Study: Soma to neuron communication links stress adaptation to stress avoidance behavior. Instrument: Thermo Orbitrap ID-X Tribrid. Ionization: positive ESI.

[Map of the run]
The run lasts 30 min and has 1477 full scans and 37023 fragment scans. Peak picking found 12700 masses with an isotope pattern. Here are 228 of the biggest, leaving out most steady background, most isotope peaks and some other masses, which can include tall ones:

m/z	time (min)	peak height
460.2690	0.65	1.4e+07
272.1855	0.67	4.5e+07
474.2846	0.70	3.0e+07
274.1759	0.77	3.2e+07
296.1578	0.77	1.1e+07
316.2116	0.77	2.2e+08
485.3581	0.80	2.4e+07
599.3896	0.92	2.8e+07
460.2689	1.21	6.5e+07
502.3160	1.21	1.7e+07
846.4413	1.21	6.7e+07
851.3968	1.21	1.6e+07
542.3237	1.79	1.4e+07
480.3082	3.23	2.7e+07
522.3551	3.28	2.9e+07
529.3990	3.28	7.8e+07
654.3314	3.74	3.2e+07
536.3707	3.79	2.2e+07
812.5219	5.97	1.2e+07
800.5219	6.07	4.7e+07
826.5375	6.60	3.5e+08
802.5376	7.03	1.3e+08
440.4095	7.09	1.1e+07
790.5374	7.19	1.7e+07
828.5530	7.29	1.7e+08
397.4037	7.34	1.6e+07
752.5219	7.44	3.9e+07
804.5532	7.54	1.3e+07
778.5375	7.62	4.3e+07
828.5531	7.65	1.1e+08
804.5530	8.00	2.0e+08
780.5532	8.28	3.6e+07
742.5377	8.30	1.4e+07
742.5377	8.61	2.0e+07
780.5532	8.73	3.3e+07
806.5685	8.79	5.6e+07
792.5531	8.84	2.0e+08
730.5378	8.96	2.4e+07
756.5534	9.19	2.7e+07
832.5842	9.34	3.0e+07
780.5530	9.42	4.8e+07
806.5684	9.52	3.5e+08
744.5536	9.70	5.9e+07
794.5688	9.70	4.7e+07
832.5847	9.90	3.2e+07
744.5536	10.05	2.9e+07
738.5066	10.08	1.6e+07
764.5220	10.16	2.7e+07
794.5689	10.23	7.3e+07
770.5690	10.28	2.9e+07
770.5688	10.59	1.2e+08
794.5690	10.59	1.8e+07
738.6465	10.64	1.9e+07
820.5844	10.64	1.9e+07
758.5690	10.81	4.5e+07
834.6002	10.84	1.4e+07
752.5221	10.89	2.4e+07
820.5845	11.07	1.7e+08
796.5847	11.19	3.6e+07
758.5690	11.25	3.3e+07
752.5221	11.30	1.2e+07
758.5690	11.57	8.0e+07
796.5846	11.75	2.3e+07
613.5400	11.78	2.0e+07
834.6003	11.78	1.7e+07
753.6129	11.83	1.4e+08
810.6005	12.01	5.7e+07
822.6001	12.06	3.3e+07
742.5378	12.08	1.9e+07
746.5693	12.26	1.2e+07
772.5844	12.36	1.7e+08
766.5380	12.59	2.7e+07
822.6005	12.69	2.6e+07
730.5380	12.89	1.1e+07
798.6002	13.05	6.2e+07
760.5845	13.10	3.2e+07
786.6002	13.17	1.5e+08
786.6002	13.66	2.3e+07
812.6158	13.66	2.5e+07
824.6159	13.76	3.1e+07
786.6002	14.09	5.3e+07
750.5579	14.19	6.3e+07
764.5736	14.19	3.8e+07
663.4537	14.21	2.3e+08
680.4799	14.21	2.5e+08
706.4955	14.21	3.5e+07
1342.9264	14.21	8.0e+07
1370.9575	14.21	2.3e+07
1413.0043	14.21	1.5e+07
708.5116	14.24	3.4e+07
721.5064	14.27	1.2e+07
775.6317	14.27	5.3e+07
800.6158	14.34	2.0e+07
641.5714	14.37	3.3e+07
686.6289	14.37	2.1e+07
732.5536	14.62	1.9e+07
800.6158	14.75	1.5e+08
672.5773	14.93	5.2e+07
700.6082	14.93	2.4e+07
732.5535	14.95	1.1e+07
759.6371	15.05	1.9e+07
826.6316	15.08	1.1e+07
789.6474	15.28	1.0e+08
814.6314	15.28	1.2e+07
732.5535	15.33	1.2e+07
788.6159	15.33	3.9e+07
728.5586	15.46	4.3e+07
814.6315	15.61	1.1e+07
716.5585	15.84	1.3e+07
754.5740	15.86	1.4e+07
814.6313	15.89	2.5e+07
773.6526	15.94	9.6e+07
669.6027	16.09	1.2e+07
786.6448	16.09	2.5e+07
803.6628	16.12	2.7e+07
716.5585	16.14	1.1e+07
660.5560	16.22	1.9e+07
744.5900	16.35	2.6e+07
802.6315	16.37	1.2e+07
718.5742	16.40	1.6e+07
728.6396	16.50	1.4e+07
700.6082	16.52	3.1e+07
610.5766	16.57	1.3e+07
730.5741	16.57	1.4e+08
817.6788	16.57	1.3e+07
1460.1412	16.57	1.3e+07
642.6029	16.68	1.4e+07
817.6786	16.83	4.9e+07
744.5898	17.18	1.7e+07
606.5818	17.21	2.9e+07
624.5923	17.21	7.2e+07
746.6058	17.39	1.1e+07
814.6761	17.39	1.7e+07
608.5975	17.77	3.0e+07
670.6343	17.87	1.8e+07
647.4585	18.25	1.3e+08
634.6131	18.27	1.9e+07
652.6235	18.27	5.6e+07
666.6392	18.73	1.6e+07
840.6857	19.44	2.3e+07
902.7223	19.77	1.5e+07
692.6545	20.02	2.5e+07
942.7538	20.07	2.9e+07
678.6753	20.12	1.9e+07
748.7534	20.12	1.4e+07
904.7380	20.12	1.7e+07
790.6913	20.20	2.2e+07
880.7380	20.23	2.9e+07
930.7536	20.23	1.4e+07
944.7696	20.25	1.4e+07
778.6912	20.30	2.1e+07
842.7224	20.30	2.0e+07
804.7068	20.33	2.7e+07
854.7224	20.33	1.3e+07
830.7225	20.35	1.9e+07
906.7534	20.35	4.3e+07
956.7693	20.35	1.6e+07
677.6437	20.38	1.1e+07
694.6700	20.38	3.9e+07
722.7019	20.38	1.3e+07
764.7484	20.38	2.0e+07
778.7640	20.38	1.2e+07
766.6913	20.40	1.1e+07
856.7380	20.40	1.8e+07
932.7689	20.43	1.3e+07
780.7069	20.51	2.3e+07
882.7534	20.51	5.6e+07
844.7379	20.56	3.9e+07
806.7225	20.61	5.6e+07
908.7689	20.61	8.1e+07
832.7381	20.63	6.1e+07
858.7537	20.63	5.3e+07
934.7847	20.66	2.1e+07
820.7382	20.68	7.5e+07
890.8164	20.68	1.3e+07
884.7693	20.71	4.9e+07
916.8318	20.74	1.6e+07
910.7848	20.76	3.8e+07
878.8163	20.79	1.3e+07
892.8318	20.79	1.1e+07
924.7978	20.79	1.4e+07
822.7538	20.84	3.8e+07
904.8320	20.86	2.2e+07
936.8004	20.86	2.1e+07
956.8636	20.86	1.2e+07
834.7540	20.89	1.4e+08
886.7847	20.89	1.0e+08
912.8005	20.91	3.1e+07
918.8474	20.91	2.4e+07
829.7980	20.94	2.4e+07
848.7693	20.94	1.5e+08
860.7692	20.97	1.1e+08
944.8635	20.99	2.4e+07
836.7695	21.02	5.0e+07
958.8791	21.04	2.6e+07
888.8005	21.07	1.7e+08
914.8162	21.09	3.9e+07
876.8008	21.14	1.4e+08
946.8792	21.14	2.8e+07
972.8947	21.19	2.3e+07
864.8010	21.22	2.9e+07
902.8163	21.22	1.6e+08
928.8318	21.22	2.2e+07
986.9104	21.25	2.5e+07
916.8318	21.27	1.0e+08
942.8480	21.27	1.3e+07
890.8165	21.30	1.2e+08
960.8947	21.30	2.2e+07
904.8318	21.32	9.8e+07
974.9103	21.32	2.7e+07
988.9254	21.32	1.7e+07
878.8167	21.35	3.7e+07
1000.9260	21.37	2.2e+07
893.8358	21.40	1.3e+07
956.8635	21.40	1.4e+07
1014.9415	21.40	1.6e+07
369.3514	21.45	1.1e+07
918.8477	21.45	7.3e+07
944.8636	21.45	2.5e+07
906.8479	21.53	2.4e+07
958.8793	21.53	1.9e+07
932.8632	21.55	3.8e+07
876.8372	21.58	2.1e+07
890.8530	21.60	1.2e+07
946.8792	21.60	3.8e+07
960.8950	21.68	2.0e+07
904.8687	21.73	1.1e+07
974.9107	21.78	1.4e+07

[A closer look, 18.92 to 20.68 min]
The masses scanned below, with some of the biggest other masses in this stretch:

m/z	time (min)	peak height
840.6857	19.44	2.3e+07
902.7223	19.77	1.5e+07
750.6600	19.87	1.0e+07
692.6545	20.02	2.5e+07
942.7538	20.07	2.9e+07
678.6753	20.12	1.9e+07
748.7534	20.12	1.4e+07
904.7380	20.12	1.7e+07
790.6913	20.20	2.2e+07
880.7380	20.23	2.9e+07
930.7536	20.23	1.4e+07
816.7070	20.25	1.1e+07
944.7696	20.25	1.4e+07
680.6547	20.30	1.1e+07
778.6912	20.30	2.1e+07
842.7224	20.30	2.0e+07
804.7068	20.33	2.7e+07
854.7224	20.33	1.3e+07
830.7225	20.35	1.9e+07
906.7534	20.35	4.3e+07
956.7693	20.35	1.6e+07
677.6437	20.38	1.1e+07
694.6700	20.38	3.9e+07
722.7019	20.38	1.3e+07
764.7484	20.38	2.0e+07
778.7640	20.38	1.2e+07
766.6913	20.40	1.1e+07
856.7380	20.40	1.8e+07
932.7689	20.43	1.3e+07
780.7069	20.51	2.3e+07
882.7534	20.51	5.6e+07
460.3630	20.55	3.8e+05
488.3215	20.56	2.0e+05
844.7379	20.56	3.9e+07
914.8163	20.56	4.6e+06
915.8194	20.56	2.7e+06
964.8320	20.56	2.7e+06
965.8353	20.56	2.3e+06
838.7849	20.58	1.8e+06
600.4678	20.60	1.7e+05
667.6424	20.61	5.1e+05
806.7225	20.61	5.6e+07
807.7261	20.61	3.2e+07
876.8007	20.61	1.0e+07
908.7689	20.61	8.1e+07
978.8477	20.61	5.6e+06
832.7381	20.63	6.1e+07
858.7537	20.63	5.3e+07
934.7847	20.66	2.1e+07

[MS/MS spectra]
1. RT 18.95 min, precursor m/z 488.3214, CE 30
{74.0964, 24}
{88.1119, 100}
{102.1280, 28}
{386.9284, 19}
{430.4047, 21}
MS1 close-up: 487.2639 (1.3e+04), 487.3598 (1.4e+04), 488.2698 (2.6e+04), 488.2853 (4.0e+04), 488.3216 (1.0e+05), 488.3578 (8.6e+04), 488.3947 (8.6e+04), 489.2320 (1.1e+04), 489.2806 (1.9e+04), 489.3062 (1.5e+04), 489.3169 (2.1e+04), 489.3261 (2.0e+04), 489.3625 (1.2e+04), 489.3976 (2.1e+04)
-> Fragments with one fitting formula: 88.1119 C5H14N+, 74.0964 C4H12N+. Candidate ion formulas, none certain: C25H46NO8+ 0.47. The spectrum may be mixed.

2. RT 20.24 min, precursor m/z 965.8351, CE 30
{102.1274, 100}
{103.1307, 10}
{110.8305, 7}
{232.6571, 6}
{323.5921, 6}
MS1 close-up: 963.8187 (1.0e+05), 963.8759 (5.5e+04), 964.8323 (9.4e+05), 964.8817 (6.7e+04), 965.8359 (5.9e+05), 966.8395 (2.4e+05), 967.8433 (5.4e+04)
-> Best ion formula, uncertain: C62H110NO6+. What was isolated is the M+1 isotope of that ion.

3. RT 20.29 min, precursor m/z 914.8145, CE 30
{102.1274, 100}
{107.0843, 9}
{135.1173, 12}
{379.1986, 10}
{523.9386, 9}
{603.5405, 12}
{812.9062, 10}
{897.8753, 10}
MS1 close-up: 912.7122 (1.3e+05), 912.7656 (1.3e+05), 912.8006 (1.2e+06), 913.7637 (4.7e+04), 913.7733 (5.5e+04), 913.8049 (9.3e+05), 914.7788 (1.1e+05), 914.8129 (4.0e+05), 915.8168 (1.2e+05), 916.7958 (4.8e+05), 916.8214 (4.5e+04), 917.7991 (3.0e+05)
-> Best ion formula, uncertain: C58H108NO6+. This scan alone may not settle the call.
Peak assignments: 135.1173 C10H15+

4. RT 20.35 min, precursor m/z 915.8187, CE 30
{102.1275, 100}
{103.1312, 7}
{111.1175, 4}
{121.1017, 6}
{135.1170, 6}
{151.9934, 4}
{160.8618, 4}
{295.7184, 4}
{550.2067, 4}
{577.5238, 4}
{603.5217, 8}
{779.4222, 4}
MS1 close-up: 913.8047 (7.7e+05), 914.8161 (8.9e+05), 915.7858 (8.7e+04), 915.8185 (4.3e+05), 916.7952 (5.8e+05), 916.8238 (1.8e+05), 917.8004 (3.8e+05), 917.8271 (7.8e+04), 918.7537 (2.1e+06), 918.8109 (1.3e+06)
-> Composition C58H108NO6+; not identified further. What was isolated is the M+1 isotope of that ion.

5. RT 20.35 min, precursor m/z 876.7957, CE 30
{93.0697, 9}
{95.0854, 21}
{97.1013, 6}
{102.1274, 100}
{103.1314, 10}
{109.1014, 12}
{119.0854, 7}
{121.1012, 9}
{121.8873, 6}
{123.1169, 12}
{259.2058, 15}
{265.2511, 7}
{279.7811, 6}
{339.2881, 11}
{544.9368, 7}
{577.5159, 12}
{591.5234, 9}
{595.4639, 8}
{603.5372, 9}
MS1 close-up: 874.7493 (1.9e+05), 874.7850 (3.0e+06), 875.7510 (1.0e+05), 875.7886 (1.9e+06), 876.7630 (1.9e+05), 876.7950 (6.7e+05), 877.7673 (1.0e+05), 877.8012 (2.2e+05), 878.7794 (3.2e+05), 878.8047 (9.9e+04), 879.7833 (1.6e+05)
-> Fragments with one fitting formula: 123.1169 C9H15+, 121.1012 C9H13+, 119.0854 C9H11+, 102.1274 C6H16N+, 97.1013 C7H13+, 95.0854 C7H11+, 93.0697 C7H9+.

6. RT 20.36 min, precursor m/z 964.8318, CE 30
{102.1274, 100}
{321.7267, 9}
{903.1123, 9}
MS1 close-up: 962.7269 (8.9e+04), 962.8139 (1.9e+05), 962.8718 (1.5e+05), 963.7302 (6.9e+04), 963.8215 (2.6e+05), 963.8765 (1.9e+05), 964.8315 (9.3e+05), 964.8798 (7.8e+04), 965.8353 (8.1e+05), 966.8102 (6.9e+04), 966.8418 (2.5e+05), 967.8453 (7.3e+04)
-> Best ion formula, uncertain: C62H110NO6+.
Peak assignments: 102.1274 C6H16N+

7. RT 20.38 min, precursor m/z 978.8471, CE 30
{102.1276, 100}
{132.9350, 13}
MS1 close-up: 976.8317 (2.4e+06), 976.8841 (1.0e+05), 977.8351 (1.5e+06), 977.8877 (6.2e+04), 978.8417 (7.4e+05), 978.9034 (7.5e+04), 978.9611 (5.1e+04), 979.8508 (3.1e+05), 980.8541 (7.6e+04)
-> Best ion formula, uncertain: C63H112NO6+. This scan alone may not settle the call.
Peak assignments: 102.1276 C6H16N+

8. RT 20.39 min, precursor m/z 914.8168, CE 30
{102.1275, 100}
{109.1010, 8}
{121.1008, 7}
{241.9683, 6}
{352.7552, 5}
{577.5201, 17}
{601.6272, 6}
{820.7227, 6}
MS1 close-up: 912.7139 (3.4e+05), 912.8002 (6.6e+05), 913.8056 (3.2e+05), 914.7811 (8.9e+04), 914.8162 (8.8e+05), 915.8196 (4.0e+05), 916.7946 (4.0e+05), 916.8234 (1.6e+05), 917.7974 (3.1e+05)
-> Composition C58H108NO6+; not identified further.
Peak assignments: 109.1010 C8H13+; 121.1008 C9H13+; 601.6272 C42H81O+

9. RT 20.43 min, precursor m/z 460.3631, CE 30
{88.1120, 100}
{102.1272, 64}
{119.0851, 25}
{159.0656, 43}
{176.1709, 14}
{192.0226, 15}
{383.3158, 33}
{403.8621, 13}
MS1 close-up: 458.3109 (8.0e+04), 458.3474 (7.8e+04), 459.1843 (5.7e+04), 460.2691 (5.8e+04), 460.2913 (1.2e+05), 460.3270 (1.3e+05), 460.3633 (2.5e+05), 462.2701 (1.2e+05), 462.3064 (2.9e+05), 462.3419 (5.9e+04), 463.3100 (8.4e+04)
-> Composition C25H50NO6+; not identified further.
Peak assignments: 119.0851 C9H11+; 159.0656 C7H11O4+; 383.3158 C23H43O4+ loss of C2H7NO2

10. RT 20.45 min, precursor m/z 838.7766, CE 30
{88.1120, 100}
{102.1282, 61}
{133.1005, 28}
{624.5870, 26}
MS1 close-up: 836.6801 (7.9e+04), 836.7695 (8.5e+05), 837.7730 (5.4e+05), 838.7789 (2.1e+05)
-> Best ion formula, uncertain: C52H102NO6+. What was isolated is the M+2 isotope of that ion.

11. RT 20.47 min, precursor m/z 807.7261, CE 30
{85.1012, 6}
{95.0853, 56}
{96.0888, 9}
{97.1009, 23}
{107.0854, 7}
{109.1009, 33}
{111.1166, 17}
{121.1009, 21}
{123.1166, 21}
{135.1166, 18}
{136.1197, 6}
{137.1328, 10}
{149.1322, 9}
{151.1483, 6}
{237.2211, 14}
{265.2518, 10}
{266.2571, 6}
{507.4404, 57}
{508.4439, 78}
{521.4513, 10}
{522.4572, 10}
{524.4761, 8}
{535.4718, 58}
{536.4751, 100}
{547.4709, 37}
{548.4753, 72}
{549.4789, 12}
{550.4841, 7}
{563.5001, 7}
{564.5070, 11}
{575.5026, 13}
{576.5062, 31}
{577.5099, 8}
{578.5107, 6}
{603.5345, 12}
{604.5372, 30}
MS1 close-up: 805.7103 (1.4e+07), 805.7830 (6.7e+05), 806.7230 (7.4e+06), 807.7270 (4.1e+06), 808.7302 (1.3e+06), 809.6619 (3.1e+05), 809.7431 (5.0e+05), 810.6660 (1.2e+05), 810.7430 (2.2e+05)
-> Composition C50H96NO6+; not identified further. What was isolated is the M+1 isotope of that ion.

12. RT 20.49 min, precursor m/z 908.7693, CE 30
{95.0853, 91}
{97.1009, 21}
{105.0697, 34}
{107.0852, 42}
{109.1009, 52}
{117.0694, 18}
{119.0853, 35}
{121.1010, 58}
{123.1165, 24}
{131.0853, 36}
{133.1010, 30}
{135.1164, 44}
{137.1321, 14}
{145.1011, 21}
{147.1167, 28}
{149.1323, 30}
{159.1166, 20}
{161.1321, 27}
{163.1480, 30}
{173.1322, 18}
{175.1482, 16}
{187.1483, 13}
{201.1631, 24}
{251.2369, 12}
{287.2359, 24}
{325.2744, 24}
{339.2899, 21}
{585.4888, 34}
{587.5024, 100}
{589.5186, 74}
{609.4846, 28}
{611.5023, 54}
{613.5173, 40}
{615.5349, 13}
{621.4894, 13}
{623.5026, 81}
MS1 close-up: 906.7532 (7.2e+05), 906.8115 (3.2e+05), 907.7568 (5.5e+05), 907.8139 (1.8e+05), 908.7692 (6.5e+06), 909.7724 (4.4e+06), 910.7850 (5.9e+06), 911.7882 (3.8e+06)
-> Level 3: TG 55:7 | C58H98O6 | [M+NH4]+.
Peak assignments: 95.0853 C7H11+; 97.1009 C7H13+; 105.0697 C8H9+; 107.0852 C8H11+; 109.1009 C8H13+; 117.0694 C9H9+; 119.0853 C9H11+; 121.1010 C9H13+; 123.1165 C9H15+; 131.0853 C10H11+; 133.1010 C10H13+; 135.1164 C10H15+; 137.1321 C10H17+; 145.1011 C11H13+; 147.1167 C11H15+; 149.1323 C11H17+; 159.1166 C12H15+; 161.1321 C12H17+; 163.1480 C12H19+; 173.1322 C13H17+; 175.1482 C13H19+; 187.1483 C14H19+; 201.1631 C15H21+; 251.2369 C17H31O+; 287.2359 C20H31O+; 587.5024 C38H67O4+; 589.5186 C38H69O4+; 611.5023 C40H67O4+; 613.5173 C40H69O4+; 615.5349 C40H71O4+; 623.5026 C41H67O4+

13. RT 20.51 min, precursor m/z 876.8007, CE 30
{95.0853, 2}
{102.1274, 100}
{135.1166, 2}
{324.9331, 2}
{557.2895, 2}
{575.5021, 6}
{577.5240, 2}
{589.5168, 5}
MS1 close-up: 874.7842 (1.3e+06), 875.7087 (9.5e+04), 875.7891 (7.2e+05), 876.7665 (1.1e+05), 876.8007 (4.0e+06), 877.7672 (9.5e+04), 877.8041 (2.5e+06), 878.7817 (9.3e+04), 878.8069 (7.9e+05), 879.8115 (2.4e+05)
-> Composition C55H106NO6+; not identified further.
Peak assignments: 575.5021 C37H67O4+; 589.5168 C38H69O4+

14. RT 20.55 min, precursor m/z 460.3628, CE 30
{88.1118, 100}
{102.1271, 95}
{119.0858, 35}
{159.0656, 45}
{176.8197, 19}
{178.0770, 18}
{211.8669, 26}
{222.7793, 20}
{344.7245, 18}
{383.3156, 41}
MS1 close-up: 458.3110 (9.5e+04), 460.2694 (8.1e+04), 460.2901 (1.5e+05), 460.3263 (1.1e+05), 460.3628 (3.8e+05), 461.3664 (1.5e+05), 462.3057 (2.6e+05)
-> Composition C25H50NO6+; not identified further.
Peak assignments: 119.0858 C9H11+; 159.0656 C7H11O4+; 383.3156 C23H43O4+ loss of C2H7NO2

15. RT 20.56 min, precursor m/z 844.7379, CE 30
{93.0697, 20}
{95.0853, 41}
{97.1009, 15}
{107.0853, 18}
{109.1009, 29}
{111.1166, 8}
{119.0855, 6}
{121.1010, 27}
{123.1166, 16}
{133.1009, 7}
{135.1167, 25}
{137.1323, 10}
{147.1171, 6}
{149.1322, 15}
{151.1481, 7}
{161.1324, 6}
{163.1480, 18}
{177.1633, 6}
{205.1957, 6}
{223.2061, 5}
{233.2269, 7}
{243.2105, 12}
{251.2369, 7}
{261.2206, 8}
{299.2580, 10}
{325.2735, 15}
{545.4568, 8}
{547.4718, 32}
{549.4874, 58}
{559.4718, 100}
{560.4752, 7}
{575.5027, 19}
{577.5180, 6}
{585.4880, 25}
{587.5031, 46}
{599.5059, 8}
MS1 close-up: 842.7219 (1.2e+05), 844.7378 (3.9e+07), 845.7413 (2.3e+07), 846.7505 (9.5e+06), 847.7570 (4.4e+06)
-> Lipid: TG 50:4 (C53H94O6, [M+NH4]+). Sum composition; the individual chains are not resolved.
Peak assignments: 93.0697 C7H9+; 95.0853 C7H11+; 97.1009 C7H13+; 107.0853 C8H11+; 109.1009 C8H13+; 111.1166 C8H15+; 119.0855 C9H11+; 121.1010 C9H13+; 123.1166 C9H15+; 133.1009 C10H13+; 135.1167 C10H15+; 137.1323 C10H17+; 147.1171 C11H15+; 149.1322 C11H17+; 151.1481 C11H19+; 161.1324 C12H17+; 163.1480 C12H19+; 177.1633 C13H21+; 223.2061 C15H27O+; 233.2269 C17H29+; 243.2105 C18H27+; 251.2369 C17H31O+; 261.2206 C18H29O+; 299.2580 C18H35O3+; 325.2735 C20H37O3+; 545.4568 C35H61O4+; 547.4718 C35H63O4+; 549.4874 C35H65O4+; 559.4718 C36H63O4+; 575.5027 C37H67O4+; 577.5180 C37H69O4+; 585.4880 C38H65O4+; 587.5031 C38H67O4+

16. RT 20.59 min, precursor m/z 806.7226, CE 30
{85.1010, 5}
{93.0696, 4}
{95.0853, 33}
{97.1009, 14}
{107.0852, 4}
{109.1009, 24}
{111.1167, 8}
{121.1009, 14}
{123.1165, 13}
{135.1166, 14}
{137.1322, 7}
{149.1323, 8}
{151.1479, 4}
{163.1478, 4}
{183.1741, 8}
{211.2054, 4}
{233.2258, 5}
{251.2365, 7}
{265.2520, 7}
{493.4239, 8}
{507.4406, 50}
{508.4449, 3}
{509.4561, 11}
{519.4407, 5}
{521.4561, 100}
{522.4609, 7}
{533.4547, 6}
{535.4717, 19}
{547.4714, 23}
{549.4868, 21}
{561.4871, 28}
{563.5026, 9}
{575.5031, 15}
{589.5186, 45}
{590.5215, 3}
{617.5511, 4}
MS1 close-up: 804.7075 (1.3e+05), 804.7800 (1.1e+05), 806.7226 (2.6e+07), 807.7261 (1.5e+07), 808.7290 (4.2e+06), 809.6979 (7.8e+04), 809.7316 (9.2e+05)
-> Lipid: TG 47:2 (C50H92O6, [M+NH4]+).
Peak assignments: 85.1010 C6H13+; 93.0696 C7H9+; 95.0853 C7H11+; 97.1009 C7H13+; 109.1009 C8H13+; 111.1167 C8H15+; 121.1009 C9H13+; 123.1165 C9H15+; 135.1166 C10H15+; 137.1322 C10H17+; 149.1323 C11H17+; 151.1479 C11H19+; 183.1741 C12H23O+; 211.2054 C14H27O+; 233.2258 C17H29+; 251.2365 C17H31O+; 265.2520 C18H33O+; 493.4239 C31H57O4+; 507.4406 C32H59O4+; 509.4561 C32H61O4+; 519.4407 C33H59O4+; 521.4561 C33H61O4+; 533.4547 C34H61O4+; 535.4717 C34H63O4+; 547.4714 C35H63O4+; 549.4868 C35H65O4+; 561.4871 C36H65O4+; 563.5026 C36H67O4+; 575.5031 C37H67O4+; 589.5186 C38H69O4+

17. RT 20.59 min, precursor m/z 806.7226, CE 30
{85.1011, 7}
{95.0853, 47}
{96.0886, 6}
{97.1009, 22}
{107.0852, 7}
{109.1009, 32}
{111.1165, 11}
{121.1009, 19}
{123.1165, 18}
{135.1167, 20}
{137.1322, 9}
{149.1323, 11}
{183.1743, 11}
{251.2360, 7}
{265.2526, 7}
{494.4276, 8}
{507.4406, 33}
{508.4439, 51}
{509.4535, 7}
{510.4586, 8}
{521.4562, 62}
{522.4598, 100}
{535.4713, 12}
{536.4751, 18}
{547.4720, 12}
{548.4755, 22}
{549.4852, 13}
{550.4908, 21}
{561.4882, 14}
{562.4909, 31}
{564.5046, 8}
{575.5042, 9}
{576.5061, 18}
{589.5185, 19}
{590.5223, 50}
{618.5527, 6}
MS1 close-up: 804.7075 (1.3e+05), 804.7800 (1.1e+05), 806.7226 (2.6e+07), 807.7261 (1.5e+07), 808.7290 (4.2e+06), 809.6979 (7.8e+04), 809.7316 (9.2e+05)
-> triacylglycerol; TG 47:2; C50H92O6; [M+NH4]+.
Peak assignments: 85.1011 C6H13+; 95.0853 C7H11+; 97.1009 C7H13+; 107.0852 C8H11+; 109.1009 C8H13+; 111.1165 C8H15+; 121.1009 C9H13+; 123.1165 C9H15+; 135.1167 C10H15+; 137.1322 C10H17+; 149.1323 C11H17+; 183.1743 C12H23O+; 251.2360 C17H31O+; 265.2526 C18H33O+; 507.4406 C32H59O4+; 521.4562 C33H61O4+; 535.4713 C34H63O4+; 547.4720 C35H63O4+; 549.4852 C35H65O4+; 561.4882 C36H65O4+; 589.5185 C38H69O4+

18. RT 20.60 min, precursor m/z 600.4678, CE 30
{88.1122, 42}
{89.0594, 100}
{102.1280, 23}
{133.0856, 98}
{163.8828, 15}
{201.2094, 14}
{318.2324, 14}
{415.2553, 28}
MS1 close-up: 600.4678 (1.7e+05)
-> Composition C30H66NO10+; not identified further.
Peak assignments: 89.0594 C4H9O2+; 133.0856 C6H13O3+

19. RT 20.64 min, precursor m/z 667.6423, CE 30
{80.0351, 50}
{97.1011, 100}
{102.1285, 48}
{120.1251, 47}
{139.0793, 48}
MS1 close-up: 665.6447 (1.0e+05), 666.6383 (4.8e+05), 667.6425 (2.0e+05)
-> Composition C42H84NO4+; not identified further. What was isolated is the M+1 isotope of that ion.

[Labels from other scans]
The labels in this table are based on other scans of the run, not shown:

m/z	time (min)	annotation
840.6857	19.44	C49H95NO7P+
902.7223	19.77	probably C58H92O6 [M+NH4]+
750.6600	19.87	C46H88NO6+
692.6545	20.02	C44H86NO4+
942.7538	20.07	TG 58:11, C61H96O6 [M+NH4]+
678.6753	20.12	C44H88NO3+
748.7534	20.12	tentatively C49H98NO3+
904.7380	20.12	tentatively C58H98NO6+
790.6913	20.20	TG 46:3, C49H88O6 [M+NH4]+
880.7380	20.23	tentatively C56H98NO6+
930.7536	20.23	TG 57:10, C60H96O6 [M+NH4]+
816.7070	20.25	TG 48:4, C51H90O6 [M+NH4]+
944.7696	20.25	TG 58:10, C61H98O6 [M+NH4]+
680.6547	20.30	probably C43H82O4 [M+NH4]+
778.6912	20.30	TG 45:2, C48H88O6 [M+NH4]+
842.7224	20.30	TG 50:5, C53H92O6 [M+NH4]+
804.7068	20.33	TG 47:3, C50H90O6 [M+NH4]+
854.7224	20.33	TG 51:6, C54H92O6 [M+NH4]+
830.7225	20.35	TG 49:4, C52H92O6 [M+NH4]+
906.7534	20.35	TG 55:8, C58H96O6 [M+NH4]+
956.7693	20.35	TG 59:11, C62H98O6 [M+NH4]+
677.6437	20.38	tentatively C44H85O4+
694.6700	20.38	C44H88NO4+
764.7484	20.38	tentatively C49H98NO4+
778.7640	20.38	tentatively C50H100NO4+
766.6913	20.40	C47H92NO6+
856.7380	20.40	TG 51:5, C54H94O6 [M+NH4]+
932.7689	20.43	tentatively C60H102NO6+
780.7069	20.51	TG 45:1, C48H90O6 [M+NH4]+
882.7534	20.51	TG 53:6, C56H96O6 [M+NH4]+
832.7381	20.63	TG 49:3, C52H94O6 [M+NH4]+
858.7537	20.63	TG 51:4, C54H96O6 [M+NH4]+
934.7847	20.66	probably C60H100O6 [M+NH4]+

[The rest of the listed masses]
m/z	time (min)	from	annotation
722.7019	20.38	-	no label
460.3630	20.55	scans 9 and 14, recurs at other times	C25H50NO6+ (perhaps background, or a peak's tail)
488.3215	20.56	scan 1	no label
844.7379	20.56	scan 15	TG 50:4, C53H94O6 [M+NH4]+
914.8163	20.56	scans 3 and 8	tentatively C58H108NO6+
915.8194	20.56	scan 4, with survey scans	probably an isotope peak of 914.8163
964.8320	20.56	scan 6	tentatively C62H110NO6+
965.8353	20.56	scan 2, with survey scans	probably an isotope peak of 964.8320
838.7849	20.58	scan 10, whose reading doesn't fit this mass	no label
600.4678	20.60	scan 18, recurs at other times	C30H66NO10+ (perhaps background, or a peak's tail)
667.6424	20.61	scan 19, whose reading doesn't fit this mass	no label
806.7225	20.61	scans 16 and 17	TG 47:2, C50H92O6 [M+NH4]+
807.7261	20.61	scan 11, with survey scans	probably an isotope peak of 806.7225
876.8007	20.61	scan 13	C55H106NO6+
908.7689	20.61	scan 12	TG 55:7, C58H98O6 [M+NH4]+
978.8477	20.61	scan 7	tentatively C63H112NO6+